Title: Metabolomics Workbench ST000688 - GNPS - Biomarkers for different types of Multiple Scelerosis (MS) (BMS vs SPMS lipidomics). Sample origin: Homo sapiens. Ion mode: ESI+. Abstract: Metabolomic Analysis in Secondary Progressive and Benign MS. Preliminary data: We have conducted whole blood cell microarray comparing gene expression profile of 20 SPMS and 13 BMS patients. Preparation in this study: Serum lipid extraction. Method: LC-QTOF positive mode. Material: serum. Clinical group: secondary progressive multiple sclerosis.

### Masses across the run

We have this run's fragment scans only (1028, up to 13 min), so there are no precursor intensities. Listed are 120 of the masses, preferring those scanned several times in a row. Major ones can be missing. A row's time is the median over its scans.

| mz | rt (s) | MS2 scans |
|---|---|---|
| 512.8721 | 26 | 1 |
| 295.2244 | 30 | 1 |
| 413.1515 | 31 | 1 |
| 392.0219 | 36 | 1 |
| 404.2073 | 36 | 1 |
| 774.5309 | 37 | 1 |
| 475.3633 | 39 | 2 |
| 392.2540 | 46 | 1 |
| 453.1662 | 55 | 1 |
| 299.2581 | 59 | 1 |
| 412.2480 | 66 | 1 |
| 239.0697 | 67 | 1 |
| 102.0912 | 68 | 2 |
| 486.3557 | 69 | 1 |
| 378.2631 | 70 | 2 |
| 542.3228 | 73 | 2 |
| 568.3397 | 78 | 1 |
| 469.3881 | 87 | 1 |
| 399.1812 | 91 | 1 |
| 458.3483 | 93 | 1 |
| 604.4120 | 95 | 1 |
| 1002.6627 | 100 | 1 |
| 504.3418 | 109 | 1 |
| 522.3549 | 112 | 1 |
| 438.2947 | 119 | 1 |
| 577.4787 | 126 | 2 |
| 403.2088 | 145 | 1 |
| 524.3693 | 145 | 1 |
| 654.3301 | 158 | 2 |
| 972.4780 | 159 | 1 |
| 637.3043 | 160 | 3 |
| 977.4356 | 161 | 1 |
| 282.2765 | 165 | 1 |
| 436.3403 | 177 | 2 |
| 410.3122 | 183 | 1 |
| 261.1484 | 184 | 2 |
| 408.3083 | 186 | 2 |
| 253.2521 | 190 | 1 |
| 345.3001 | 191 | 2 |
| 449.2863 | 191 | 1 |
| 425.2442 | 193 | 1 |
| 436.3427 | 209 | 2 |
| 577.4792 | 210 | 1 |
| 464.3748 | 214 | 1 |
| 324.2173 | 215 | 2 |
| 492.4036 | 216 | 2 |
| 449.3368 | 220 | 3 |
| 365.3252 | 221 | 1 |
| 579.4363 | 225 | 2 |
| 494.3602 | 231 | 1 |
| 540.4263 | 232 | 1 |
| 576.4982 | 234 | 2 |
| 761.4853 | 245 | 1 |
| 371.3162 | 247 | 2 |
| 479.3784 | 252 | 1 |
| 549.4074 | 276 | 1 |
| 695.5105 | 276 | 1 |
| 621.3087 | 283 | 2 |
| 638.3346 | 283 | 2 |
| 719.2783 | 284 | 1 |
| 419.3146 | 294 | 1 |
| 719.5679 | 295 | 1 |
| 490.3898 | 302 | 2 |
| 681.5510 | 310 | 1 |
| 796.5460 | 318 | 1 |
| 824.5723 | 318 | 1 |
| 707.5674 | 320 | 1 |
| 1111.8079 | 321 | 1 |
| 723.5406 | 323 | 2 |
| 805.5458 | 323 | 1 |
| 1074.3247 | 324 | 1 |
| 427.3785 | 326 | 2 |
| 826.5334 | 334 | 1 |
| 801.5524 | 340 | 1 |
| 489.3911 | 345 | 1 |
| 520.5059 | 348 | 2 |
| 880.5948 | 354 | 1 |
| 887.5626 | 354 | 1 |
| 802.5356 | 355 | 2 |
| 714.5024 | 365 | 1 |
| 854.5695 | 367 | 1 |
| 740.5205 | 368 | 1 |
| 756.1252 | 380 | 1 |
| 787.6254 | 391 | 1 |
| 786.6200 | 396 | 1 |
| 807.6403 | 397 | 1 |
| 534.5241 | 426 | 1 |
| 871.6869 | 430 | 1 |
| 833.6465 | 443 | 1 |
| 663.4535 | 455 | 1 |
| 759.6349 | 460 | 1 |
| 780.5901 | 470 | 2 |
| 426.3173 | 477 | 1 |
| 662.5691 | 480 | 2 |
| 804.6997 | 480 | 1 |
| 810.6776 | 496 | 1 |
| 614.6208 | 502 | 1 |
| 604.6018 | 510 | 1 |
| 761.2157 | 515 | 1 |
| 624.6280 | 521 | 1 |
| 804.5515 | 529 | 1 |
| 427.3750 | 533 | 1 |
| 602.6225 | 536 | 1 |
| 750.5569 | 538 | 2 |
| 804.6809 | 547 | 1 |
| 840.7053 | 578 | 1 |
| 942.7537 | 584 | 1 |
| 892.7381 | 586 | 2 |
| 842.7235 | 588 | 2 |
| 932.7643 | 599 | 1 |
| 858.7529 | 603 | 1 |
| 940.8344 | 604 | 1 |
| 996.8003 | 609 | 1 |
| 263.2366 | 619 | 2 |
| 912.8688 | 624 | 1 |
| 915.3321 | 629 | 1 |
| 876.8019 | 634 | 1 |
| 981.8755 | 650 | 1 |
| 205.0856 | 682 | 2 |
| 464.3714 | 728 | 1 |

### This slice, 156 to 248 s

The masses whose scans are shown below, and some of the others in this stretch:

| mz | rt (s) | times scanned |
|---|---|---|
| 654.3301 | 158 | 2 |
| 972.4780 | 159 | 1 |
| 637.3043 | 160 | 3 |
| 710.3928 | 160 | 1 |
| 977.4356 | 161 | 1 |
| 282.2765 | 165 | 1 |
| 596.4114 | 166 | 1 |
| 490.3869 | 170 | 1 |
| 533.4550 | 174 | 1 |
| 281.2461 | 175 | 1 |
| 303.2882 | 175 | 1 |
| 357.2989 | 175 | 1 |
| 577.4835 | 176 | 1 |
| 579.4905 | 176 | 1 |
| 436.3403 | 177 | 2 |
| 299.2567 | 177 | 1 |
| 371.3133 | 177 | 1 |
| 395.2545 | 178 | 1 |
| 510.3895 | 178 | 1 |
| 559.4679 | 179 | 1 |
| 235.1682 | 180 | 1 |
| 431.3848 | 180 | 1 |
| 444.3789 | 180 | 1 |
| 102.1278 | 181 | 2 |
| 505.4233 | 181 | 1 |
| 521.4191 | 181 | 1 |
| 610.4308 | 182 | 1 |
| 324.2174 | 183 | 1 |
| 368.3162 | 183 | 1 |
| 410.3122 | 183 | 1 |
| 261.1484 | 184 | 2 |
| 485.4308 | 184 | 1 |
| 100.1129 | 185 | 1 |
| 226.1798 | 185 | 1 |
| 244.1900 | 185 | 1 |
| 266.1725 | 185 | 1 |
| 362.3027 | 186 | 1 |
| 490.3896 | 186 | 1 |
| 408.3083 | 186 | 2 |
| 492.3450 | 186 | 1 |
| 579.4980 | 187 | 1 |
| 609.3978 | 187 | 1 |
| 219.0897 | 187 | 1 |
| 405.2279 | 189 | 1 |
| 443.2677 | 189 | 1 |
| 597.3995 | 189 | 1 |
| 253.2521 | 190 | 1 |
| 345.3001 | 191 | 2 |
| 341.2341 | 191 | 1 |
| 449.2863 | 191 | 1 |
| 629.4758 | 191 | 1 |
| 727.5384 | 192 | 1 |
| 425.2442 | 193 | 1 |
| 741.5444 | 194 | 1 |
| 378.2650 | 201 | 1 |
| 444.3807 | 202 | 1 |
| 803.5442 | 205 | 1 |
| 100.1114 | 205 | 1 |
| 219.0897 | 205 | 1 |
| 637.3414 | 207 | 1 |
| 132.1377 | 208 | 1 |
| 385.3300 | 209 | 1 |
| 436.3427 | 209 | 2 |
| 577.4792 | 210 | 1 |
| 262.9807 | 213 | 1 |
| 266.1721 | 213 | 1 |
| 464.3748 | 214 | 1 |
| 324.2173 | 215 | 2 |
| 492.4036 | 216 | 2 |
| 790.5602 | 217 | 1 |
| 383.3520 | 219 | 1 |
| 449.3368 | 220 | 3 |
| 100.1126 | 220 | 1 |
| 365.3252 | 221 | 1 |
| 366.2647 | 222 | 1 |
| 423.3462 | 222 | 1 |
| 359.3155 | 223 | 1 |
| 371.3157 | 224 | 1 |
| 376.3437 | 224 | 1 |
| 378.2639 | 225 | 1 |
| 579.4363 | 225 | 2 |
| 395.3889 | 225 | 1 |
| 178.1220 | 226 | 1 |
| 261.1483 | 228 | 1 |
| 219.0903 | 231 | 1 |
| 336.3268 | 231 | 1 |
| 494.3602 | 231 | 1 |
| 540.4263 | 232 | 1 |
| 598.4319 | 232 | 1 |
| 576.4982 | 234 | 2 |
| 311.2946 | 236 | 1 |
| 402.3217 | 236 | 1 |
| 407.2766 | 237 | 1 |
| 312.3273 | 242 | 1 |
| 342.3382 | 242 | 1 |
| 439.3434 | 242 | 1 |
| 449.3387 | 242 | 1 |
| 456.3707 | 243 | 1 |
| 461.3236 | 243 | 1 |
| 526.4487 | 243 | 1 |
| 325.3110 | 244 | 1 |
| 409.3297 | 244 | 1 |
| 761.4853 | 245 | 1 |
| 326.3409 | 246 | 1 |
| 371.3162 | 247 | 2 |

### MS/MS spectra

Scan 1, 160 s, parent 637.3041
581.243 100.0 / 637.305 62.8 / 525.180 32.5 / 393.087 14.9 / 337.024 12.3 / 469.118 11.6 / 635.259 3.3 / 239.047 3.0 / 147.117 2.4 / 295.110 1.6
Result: Best ion formula, uncertain: C33H51O8P2+. Another ion of the same compound would help confirm this. Confidence 0.75.
Assigned peaks:
393.087 C15H23O8P2+
469.118 C21H27O8P2+
525.180 C25H35O8P2+
581.243 C29H43O8P2+ loss of C4H8
637.305 C33H51O8P2+ (precursor)

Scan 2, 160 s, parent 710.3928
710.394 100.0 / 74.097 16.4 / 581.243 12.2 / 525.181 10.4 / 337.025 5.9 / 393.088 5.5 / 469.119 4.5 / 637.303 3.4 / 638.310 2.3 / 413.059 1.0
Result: Small ions: 74.097 C4H12N+.

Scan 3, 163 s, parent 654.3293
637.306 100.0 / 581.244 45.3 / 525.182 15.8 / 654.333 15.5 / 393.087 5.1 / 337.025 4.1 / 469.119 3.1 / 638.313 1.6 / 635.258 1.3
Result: Tentatively CC(C)(C)c1ccc(OP2(=O)OCC3(CO2)COP(=O)(Oc2ccc(C(C)(C)C)cc2C(C)(C)C)OC3)c(C(C)(C)C)c1 (C33H50O8P2, [M+NH4]+). Confidence 0.63.
Chance of each structure for C33H50O8P2 [M+NH4]+:
63% CC(C)(C)c1ccc(OP2(=O)OCC3(CO2)COP(=O)(Oc2ccc(C(C)(C)C)cc2C(C)(C)C)OC3)c(C(C)(C)C)c1
37% other
Assigned peaks:
393.087 C15H23O8P2+
525.182 C25H35O8P2+
581.244 C29H43O8P2+ loss of C4H11N
637.306 C33H51O8P2+ loss of NH3
654.333 C33H54NO8P2+ (precursor)

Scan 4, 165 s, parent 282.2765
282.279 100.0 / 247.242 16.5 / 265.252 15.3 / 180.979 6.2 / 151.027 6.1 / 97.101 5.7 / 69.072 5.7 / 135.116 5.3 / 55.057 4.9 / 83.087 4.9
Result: Best ion formula, uncertain: C18H36NO+. Confidence 0.53.
Assigned peaks:
83.087 C6H11+
97.101 C7H13+
135.116 C10H15+
247.242 C18H31+ loss of H2O + NH3
265.252 C18H33O+ loss of NH3
282.279 C18H36NO+ (precursor)

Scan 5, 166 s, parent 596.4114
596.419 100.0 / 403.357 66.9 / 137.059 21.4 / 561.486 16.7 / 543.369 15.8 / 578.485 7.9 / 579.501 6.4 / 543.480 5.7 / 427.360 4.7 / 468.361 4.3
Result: Likely formula C33H54O8 ([M+NH4]+, ion C33H58NO8+). Confidence 0.96.
Assigned peaks:
137.059 C8H9O2+
403.357 C27H47O2+
543.369 C33H51O6+ loss of 2 H2O + NH3
596.419 C33H58NO8+ (precursor)

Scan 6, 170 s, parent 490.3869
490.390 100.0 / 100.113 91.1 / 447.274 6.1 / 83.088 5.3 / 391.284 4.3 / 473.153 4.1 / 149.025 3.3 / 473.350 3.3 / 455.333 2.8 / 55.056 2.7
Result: Likely formula C30H51NO4 ([M+H]+, ion C30H52NO4+). Confidence 0.86.
Assigned peaks:
100.113 C6H14N+
391.284 C24H39O4+ loss of C6H13N
490.390 C30H52NO4+ (precursor)

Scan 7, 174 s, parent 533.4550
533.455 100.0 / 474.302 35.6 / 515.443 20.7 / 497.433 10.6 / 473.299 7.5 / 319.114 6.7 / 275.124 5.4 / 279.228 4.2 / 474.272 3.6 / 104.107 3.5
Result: Best ion formula, uncertain: C34H61O4+.

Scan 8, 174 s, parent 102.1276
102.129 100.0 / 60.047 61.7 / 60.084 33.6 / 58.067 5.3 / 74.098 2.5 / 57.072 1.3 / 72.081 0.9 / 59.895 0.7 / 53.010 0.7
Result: Best ion formula, uncertain: C6H16N+.

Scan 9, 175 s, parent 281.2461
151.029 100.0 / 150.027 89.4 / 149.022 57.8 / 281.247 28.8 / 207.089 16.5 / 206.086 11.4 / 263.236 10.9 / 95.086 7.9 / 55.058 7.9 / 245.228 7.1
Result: Best ion formula, uncertain: C18H33O2+. This scan alone may not settle the call. Some main peaks are unassigned, so the spectrum may be mixed.

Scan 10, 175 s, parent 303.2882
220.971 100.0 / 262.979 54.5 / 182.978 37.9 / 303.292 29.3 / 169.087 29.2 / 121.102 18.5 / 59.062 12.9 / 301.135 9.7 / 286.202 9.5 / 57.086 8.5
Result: Best ion formula, uncertain: C18H39O3+. This scan alone may not settle the call.

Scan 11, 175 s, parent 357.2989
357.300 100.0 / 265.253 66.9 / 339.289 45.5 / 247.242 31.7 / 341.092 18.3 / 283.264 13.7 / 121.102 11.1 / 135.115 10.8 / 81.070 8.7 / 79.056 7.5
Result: [M+H]+ of MG 18:1, C21H40O4. Confidence 0.96.
Assigned peaks:
81.070 C6H9+
121.102 C9H13+
247.242 C18H31+
265.253 C18H33O+ loss of C3H8O3
283.264 C18H35O2+ loss of C3H6O2
339.289 C21H39O3+ loss of H2O
357.300 C21H41O4+ (precursor)

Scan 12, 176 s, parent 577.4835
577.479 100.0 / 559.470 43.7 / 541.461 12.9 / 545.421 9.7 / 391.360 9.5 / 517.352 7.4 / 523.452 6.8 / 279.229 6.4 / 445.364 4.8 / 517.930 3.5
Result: Likely formula C36H64O5 ([M+H]+, ion C36H65O5+). Confidence 0.77.
Assigned peaks:
523.452 C36H59O2+ loss of 3 H2O
541.461 C36H61O3+ loss of 2 H2O
559.470 C36H63O4+ loss of H2O
577.479 C36H65O5+ (precursor)

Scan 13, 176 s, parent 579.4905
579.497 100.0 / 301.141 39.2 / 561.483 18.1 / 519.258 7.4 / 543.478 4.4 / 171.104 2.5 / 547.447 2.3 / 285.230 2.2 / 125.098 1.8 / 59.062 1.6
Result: Formula candidates: C31H67N2O7+ 0.11.

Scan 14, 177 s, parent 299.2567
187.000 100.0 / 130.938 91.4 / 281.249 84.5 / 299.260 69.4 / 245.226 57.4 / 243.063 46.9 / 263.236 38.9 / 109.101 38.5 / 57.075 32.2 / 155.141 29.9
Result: Precursor loses 2 H2O to 263.236, 3 H2O to 245.226. Small ions: 109.101 C8H13+.

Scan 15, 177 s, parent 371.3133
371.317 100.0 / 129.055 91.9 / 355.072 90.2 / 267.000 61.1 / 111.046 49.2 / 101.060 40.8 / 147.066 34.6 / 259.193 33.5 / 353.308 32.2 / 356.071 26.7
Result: Likely formula C22H42O4 ([M+H]+, ion C22H43O4+).

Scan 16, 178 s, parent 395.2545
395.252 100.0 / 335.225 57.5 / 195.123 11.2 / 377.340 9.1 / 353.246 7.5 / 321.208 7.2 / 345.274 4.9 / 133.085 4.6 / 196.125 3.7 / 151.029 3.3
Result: Elutes with scan 11, and together they fit one molecule, C21H40O4, as [M+H]+ there and [M+K]+ here. So this ion is probably C21H40KO4+.

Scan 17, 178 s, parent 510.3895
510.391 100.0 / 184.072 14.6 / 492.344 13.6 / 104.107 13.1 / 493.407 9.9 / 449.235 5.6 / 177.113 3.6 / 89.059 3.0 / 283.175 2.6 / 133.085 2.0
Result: Tentatively the lipid LPC O-18:0 (C26H56NO6P, [M+H]+).

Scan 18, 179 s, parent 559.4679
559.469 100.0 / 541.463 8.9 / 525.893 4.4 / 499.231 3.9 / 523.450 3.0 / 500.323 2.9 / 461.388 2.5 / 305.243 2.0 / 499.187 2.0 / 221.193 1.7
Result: Best ion formula, uncertain: C36H63O4+. This scan alone may not settle the call.

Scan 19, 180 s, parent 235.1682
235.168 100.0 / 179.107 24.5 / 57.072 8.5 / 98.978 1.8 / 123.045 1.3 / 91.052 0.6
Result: [M+H]+ of C15H22O2; a weak lead is 3,5-Ditert-butyl-4-hydroxybenzaldehyde, CC(C)(C)c1cc(C=O)cc(C(C)(C)C)c1O or something close to it. Confidence 0.59.
Chance of each structure for C15H22O2 [M+H]+:
49% 3,5-Ditert-butyl-4-hydroxybenzaldehyde, CC(C)(C)c1cc(C=O)cc(C(C)(C)C)c1O
6% 3,5-Di-tert-butylsalicylaldehyde, CC(C)(C)c1cc(C=O)c(O)c(C(C)(C)C)c1
45% other
Assigned peaks:
123.045 C7H7O2+
179.107 C11H15O2+ loss of C4H8
235.168 C15H23O2+ (precursor)

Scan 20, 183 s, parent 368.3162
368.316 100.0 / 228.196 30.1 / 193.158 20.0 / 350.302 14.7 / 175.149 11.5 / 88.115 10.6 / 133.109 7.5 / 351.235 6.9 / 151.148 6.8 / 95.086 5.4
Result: Best ion formula, uncertain: C22H42NO3+. The call may need more than this one scan. Confidence 0.65.
Assigned peaks:
95.086 C7H11+
151.148 C11H19+
193.158 C13H21O+
228.196 C13H26NO2+
368.316 C22H42NO3+ (precursor)

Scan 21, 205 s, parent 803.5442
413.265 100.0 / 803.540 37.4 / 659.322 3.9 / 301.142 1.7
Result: Best ion formula, uncertain: C48H76NaO8+. Confidence 0.89.
Assigned peaks:
413.265 C24H38NaO4+
803.540 C48H76NaO8+ (precursor)

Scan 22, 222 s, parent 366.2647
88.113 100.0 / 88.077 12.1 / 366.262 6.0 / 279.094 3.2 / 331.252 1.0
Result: Best ion formula, uncertain: C21H36NO4+. Confidence 0.85.
Assigned peaks:
88.077 C4H10NO+
88.113 C5H14N+
366.262 C21H36NO4+ (precursor)

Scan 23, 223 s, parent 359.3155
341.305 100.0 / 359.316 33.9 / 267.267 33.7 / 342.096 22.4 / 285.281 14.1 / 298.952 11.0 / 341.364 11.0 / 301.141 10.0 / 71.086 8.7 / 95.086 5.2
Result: Likely the lipid MG 18:0 (C21H42O4, [M+H]+). This scan alone may not settle the call. Confidence 0.71.
Assigned peaks:
71.086 C5H11+
95.086 C7H11+
267.267 C18H35O+ loss of C3H8O3
341.305 C21H41O3+ loss of H2O
359.316 C21H43O4+ (precursor)

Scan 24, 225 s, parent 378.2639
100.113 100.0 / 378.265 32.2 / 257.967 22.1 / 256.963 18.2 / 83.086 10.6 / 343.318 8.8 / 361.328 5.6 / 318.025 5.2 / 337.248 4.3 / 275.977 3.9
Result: Likely formula C22H35NO4 ([M+H]+, ion C22H36NO4+). Confidence 0.83. Class: Benzene and substituted derivatives.
Assigned peaks:
83.086 C6H11+
100.113 C6H14N+
378.265 C22H36NO4+ (precursor)

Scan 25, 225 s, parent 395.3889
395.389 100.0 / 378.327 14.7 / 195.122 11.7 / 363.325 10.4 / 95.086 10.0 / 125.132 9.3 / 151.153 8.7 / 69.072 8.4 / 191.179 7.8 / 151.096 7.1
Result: Best ion formula, uncertain: C26H51O2+. This scan alone may not settle the call.

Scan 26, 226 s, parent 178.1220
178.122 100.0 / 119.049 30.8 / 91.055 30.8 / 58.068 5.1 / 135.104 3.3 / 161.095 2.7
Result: Likely formula C11H15NO ([M+H]+, ion C11H16NO+). Confidence 0.91.
Assigned peaks:
91.055 C7H7+ loss of C4H9NO
119.049 C8H7O+ loss of C3H9N
135.104 C9H13N+•
161.095 C11H13O+ loss of NH3
178.122 C11H16NO+ (precursor)

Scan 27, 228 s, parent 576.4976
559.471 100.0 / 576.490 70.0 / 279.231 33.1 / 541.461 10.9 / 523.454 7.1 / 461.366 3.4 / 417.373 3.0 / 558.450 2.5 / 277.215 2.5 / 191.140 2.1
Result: Precursor loses NH3 to 559.471, H2O + NH3 to 541.461.

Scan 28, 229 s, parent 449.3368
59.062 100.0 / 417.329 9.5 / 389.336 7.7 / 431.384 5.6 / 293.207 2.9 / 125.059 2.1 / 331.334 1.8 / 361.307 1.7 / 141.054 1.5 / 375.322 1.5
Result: Best ion formula, uncertain: C26H45N2O4+. This scan alone may not settle the call.

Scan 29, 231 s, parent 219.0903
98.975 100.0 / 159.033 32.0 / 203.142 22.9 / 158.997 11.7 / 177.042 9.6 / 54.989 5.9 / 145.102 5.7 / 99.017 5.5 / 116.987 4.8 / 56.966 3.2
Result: Likely metal adduct ion. Confidence 0.71.

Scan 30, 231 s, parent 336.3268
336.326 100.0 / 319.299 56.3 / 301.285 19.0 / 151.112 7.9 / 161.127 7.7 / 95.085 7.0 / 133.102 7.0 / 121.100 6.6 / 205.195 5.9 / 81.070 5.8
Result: Best ion formula, uncertain: C22H42NO+. Confidence 0.78.
Assigned peaks:
81.070 C6H9+
95.085 C7H11+
121.100 C9H13+
133.102 C10H13+
151.112 C10H15O+
205.195 C15H25+
319.299 C22H39O+ loss of NH3
336.326 C22H42NO+ (precursor)

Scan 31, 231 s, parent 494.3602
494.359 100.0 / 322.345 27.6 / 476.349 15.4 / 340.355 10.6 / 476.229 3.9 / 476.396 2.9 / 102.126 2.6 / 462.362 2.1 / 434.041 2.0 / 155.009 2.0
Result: Likely the lipid LPE O-20:1 (C25H52NO6P, [M+H]+). Confidence 0.88.
Assigned peaks:
155.009 C3H8O5P+
322.345 C22H44N+
340.355 C22H46NO+
476.349 C25H51NO5P+ loss of H2O
494.359 C25H53NO6P+ (precursor)

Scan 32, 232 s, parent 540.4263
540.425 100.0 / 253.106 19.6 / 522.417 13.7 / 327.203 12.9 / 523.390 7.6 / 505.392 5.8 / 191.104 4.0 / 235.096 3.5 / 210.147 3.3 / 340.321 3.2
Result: Best ion formula, uncertain: C31H58NO6+. Confidence 0.61.
Assigned peaks:
235.096 C13H15O4+
253.106 C13H17O5+
327.203 C17H29NO5+•
340.321 C21H42NO2+
505.392 C31H53O5+ loss of H2O + NH3
522.417 C31H56NO5+ loss of H2O
540.425 C31H58NO6+ (precursor)

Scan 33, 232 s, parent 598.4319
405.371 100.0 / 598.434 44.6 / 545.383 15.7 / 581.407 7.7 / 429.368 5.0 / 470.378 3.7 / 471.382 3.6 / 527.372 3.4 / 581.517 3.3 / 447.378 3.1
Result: Likely formula C33H56O8 ([M+NH4]+, ion C33H60NO8+). Confidence 0.95.
Chance of each structure for C33H56O8 [M+NH4]+:
21% CCCCCCCCCCCCCCCCCCCCCc1cc(O)cc(OC2OC(C(=O)O)C(O)C(O)C2O)c1 (in silico)
79% other
Assigned peaks:
405.371 C27H49O2+
545.383 C33H53O6+ loss of 2 H2O + NH3
581.407 C33H57O8+ loss of NH3
598.434 C33H60NO8+ (precursor)

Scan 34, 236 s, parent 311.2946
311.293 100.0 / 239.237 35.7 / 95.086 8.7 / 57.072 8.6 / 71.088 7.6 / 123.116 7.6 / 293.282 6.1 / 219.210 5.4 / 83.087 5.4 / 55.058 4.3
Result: Composition C20H39O2+; not identified further. This scan alone may not settle the call. Confidence 0.96.
Chance of each structure for C20H40O3 [M+H-H2O]+:
6% 3-hydroxybutyl hexadecanoate, CCCCCCCCCCCCCCCC(=O)OCCC(C)O
4% 2-hydroxybutyl hexadecanoate, CCCCCCCCCCCCCCCC(=O)OCC(O)CC
90% other
Assigned peaks:
83.087 C6H11+
95.086 C7H11+
123.116 C9H15+
239.237 C16H31O+ loss of C4H8O
293.282 C20H37O+ loss of H2O
311.293 C20H39O2+ (precursor)

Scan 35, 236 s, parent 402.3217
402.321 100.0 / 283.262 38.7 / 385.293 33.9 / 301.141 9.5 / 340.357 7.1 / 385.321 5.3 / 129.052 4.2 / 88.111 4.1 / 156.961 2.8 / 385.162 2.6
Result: Best ion formula, uncertain: C22H44NO5+. Confidence 0.69.
Assigned peaks:
88.111 C5H14N+
283.262 C18H35O2+
385.293 C22H41O5+ loss of NH3
402.321 C22H44NO5+ (precursor)

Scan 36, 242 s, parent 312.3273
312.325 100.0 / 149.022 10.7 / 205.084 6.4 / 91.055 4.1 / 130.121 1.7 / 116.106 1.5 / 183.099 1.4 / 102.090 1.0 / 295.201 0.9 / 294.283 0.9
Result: Small ions: 91.055 C7H7+. Commonly read as 91.055 (benzyl or tropylium), though other structures fit.

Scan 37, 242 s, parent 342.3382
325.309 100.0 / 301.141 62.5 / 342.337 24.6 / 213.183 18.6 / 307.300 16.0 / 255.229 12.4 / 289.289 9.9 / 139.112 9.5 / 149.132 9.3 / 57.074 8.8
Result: Best ion formula, uncertain: C21H44NO2+. Confidence 0.83.
Assigned peaks:
139.112 C9H15O+
149.132 C11H17+
289.289 C21H37+ loss of 2 H2O + NH3
307.300 C21H39O+ loss of H2O + NH3
325.309 C21H41O2+ loss of NH3
342.337 C21H44NO2+ (precursor)

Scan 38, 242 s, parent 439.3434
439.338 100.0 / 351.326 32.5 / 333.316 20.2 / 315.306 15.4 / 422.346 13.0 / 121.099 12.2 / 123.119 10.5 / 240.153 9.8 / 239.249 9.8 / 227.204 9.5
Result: Best ion formula, uncertain: C26H47O5+. Another ion of the same compound would help confirm this.

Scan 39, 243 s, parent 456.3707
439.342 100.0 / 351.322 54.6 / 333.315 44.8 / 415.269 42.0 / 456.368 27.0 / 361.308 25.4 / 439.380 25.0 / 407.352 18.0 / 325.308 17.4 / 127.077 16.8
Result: Likely formula C26H46O5 ([M+NH4]+, ion C26H50NO5+). Confidence 0.86.
Chance of each structure for C26H46O5 [M+NH4]+:
23% CCCCCCCCCCCCCCCCCC=C1CC(CO)(COC(C)=O)OC1=O
77% other
Assigned peaks:
325.308 C21H41O2+
333.315 C23H41O+
361.308 C24H41O2+
439.342 C26H47O5+ loss of NH3
456.368 C26H50NO5+ (precursor)

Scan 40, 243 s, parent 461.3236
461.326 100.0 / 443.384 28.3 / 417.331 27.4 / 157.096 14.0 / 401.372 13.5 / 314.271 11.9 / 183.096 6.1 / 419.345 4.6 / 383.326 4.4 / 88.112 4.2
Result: Elutes with scan 39, and the two masses fit one molecule, C26H46O5, as [M+NH4]+ there and [M+Na]+ here. So this ion is probably C26H46NaO5+.

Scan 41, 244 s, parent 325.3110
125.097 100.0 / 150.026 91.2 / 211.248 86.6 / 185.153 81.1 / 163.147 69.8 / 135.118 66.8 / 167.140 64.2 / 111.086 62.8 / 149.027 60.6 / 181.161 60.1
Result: Best ion formula, uncertain: C21H41O2+.

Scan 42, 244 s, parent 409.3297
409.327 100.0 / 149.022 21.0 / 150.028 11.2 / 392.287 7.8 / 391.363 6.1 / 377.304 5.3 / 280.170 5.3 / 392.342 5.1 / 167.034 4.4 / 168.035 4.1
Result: Precursor loses CH4O to 377.304.

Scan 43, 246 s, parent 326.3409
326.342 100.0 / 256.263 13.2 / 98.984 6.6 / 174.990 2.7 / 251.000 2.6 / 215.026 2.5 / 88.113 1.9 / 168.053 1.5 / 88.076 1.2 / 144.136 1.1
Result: Likely formula C21H43NO ([M+H]+, ion C21H44NO+).

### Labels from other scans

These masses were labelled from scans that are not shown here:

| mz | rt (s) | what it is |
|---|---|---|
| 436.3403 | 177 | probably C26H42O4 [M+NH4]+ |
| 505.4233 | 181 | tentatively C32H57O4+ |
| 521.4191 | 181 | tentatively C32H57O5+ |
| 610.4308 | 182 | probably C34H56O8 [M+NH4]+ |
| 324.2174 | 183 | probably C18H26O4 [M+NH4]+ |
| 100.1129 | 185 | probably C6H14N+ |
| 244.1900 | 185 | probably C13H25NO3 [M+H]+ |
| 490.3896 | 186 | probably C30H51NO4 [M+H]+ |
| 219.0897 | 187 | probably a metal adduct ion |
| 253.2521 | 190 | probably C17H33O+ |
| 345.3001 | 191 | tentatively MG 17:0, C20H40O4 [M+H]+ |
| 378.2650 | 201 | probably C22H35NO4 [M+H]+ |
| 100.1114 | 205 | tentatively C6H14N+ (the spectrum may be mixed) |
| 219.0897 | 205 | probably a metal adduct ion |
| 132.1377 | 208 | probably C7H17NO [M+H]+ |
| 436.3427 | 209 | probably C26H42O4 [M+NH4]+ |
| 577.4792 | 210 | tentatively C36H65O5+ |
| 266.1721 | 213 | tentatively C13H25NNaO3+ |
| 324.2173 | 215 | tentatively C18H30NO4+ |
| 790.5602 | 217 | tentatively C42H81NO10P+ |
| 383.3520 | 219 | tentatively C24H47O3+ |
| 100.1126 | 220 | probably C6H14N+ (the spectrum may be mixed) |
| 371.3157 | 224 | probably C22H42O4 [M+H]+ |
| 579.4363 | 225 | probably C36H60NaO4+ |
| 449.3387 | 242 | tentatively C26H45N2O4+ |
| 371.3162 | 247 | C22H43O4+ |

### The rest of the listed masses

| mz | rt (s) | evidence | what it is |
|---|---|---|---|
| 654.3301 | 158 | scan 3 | tentatively CC(C)(C)c1ccc(OP2(=O)OCC3(CO2)COP(=O)(Oc2ccc(C(C)(C)C)cc2C(C)(C)C)OC3)c(C(C)(C)C)c1, C33H50O8P2 [M+NH4]+, usually a lab contaminant |
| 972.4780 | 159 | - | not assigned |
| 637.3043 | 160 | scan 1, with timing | probably [M+H]+ of the molecule that gives 654.3301 (C33H50O8P2), usually a lab contaminant |
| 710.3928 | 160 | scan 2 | not assigned |
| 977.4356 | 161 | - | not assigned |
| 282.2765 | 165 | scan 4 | tentatively C18H36NO+ |
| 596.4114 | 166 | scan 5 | probably C33H54O8 [M+NH4]+ |
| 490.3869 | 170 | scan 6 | probably C30H51NO4 [M+H]+ |
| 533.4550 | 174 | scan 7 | tentatively C34H61O4+ |
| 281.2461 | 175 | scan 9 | tentatively C18H33O2+ (the spectrum may be mixed) |
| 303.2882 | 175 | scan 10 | tentatively C18H39O3+ |
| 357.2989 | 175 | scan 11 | MG 18:1, C21H40O4 [M+H]+ |
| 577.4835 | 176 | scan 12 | probably C36H64O5 [M+H]+ |
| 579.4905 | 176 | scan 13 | not assigned |
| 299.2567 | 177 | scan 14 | not assigned |
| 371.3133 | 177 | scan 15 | probably C22H42O4 [M+H]+ |
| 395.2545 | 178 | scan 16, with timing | probably [M+K]+ of the molecule that gives 357.2989 (MG 18:1) |
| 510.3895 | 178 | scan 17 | tentatively LPC O-18:0, C26H56NO6P [M+H]+ |
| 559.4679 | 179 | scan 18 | tentatively C36H63O4+ |
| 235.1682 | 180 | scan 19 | tentatively 3,5-Ditert-butyl-4-hydroxybenzaldehyde or an isomer, C15H22O2 [M+H]+, usually a lab contaminant |
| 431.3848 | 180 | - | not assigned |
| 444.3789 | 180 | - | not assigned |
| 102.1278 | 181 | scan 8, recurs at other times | tentatively C6H16N+ (perhaps background, or a peak's tail) |
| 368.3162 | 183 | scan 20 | tentatively C22H42NO3+ |
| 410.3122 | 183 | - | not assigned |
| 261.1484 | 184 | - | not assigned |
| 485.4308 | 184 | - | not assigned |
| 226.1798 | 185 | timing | probably [M+H-H2O]+ of the molecule that gives 244.1900 (C13H25NO3) |
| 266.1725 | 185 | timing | probably [M+Na]+ of the molecule that gives 244.1900 (C13H25NO3) |
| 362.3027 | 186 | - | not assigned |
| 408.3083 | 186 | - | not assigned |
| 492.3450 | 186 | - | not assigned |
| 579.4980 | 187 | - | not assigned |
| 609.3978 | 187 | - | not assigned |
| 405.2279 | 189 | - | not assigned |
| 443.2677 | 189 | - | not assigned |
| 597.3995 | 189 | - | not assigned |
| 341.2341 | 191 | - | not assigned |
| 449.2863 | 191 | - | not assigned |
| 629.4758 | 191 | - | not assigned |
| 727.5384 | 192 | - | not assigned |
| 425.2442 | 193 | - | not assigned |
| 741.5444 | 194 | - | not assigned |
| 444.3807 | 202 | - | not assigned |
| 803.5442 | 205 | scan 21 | tentatively C48H76NaO8+ |
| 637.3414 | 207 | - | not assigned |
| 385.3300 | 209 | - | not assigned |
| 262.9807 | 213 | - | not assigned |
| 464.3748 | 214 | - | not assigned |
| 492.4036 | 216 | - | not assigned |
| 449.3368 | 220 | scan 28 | tentatively C26H45N2O4+ |
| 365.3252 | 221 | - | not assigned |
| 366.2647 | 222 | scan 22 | tentatively C21H36NO4+ |
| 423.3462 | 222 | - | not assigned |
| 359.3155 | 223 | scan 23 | likely MG 18:0, C21H42O4 [M+H]+ |
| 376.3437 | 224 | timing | probably [M+NH4]+ of the molecule that gives 359.3155 (likely MG 18:0) |
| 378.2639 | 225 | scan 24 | probably C22H35NO4 [M+H]+ |
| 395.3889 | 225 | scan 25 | tentatively C26H51O2+ |
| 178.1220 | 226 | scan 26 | probably C11H15NO [M+H]+ |
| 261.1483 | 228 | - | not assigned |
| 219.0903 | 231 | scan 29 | probably a metal adduct ion |
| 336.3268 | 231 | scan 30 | tentatively C22H42NO+ |
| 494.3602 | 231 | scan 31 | likely LPE O-20:1, C25H52NO6P [M+H]+ |
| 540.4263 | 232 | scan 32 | tentatively C31H58NO6+ |
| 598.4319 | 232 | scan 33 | probably C33H56O8 [M+NH4]+ |
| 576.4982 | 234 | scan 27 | not assigned |
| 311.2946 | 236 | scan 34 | probably C20H39O2+ |
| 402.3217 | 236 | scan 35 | tentatively C22H44NO5+ |
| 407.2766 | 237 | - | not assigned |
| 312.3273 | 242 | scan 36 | not assigned |
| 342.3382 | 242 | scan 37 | tentatively C21H44NO2+ |
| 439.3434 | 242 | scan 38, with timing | probably [M+H]+ of the molecule that gives 456.3707 (C26H46O5) |
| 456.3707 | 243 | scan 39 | probably C26H46O5 [M+NH4]+ |
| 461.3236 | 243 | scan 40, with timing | probably [M+Na]+ of the molecule that gives 456.3707 (C26H46O5) |
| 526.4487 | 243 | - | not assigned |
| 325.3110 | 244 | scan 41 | tentatively C21H41O2+ |
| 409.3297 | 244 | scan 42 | not assigned |
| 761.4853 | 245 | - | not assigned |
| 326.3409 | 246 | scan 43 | probably C21H43NO [M+H]+ |

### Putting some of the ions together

- At 158 s, 2 masses probably come from one molecule, tentatively CC(C)(C)c1ccc(OP2(=O)OCC3(CO2)COP(=O)(Oc2ccc(C(C)(C)C)cc2C(C)(C)C)OC3)c(C(C)(C)C)c1 (C33H50O8P2), usually a lab contaminant: 654.3301 [M+NH4]+ and 637.3043 [M+H]+.
- At 175 s, 2 masses probably come from one molecule, MG 18:1 (C21H40O4): 357.2989 [M+H]+ and 395.2545 [M+K]+.
- At 185 s, 3 masses probably come from one molecule, C13H25NO3: 244.1900 [M+H]+, 266.1725 [M+Na]+ and 226.1798 [M+H-H2O]+.
- At 223 s, 2 masses probably come from one molecule, likely MG 18:0 (C21H42O4): 359.3155 [M+H]+ and 376.3437 [M+NH4]+.
- At 243 s, 3 masses probably come from one molecule, C26H46O5: 456.3707 [M+NH4]+, 439.3434 [M+H]+ and 461.3236 [M+Na]+.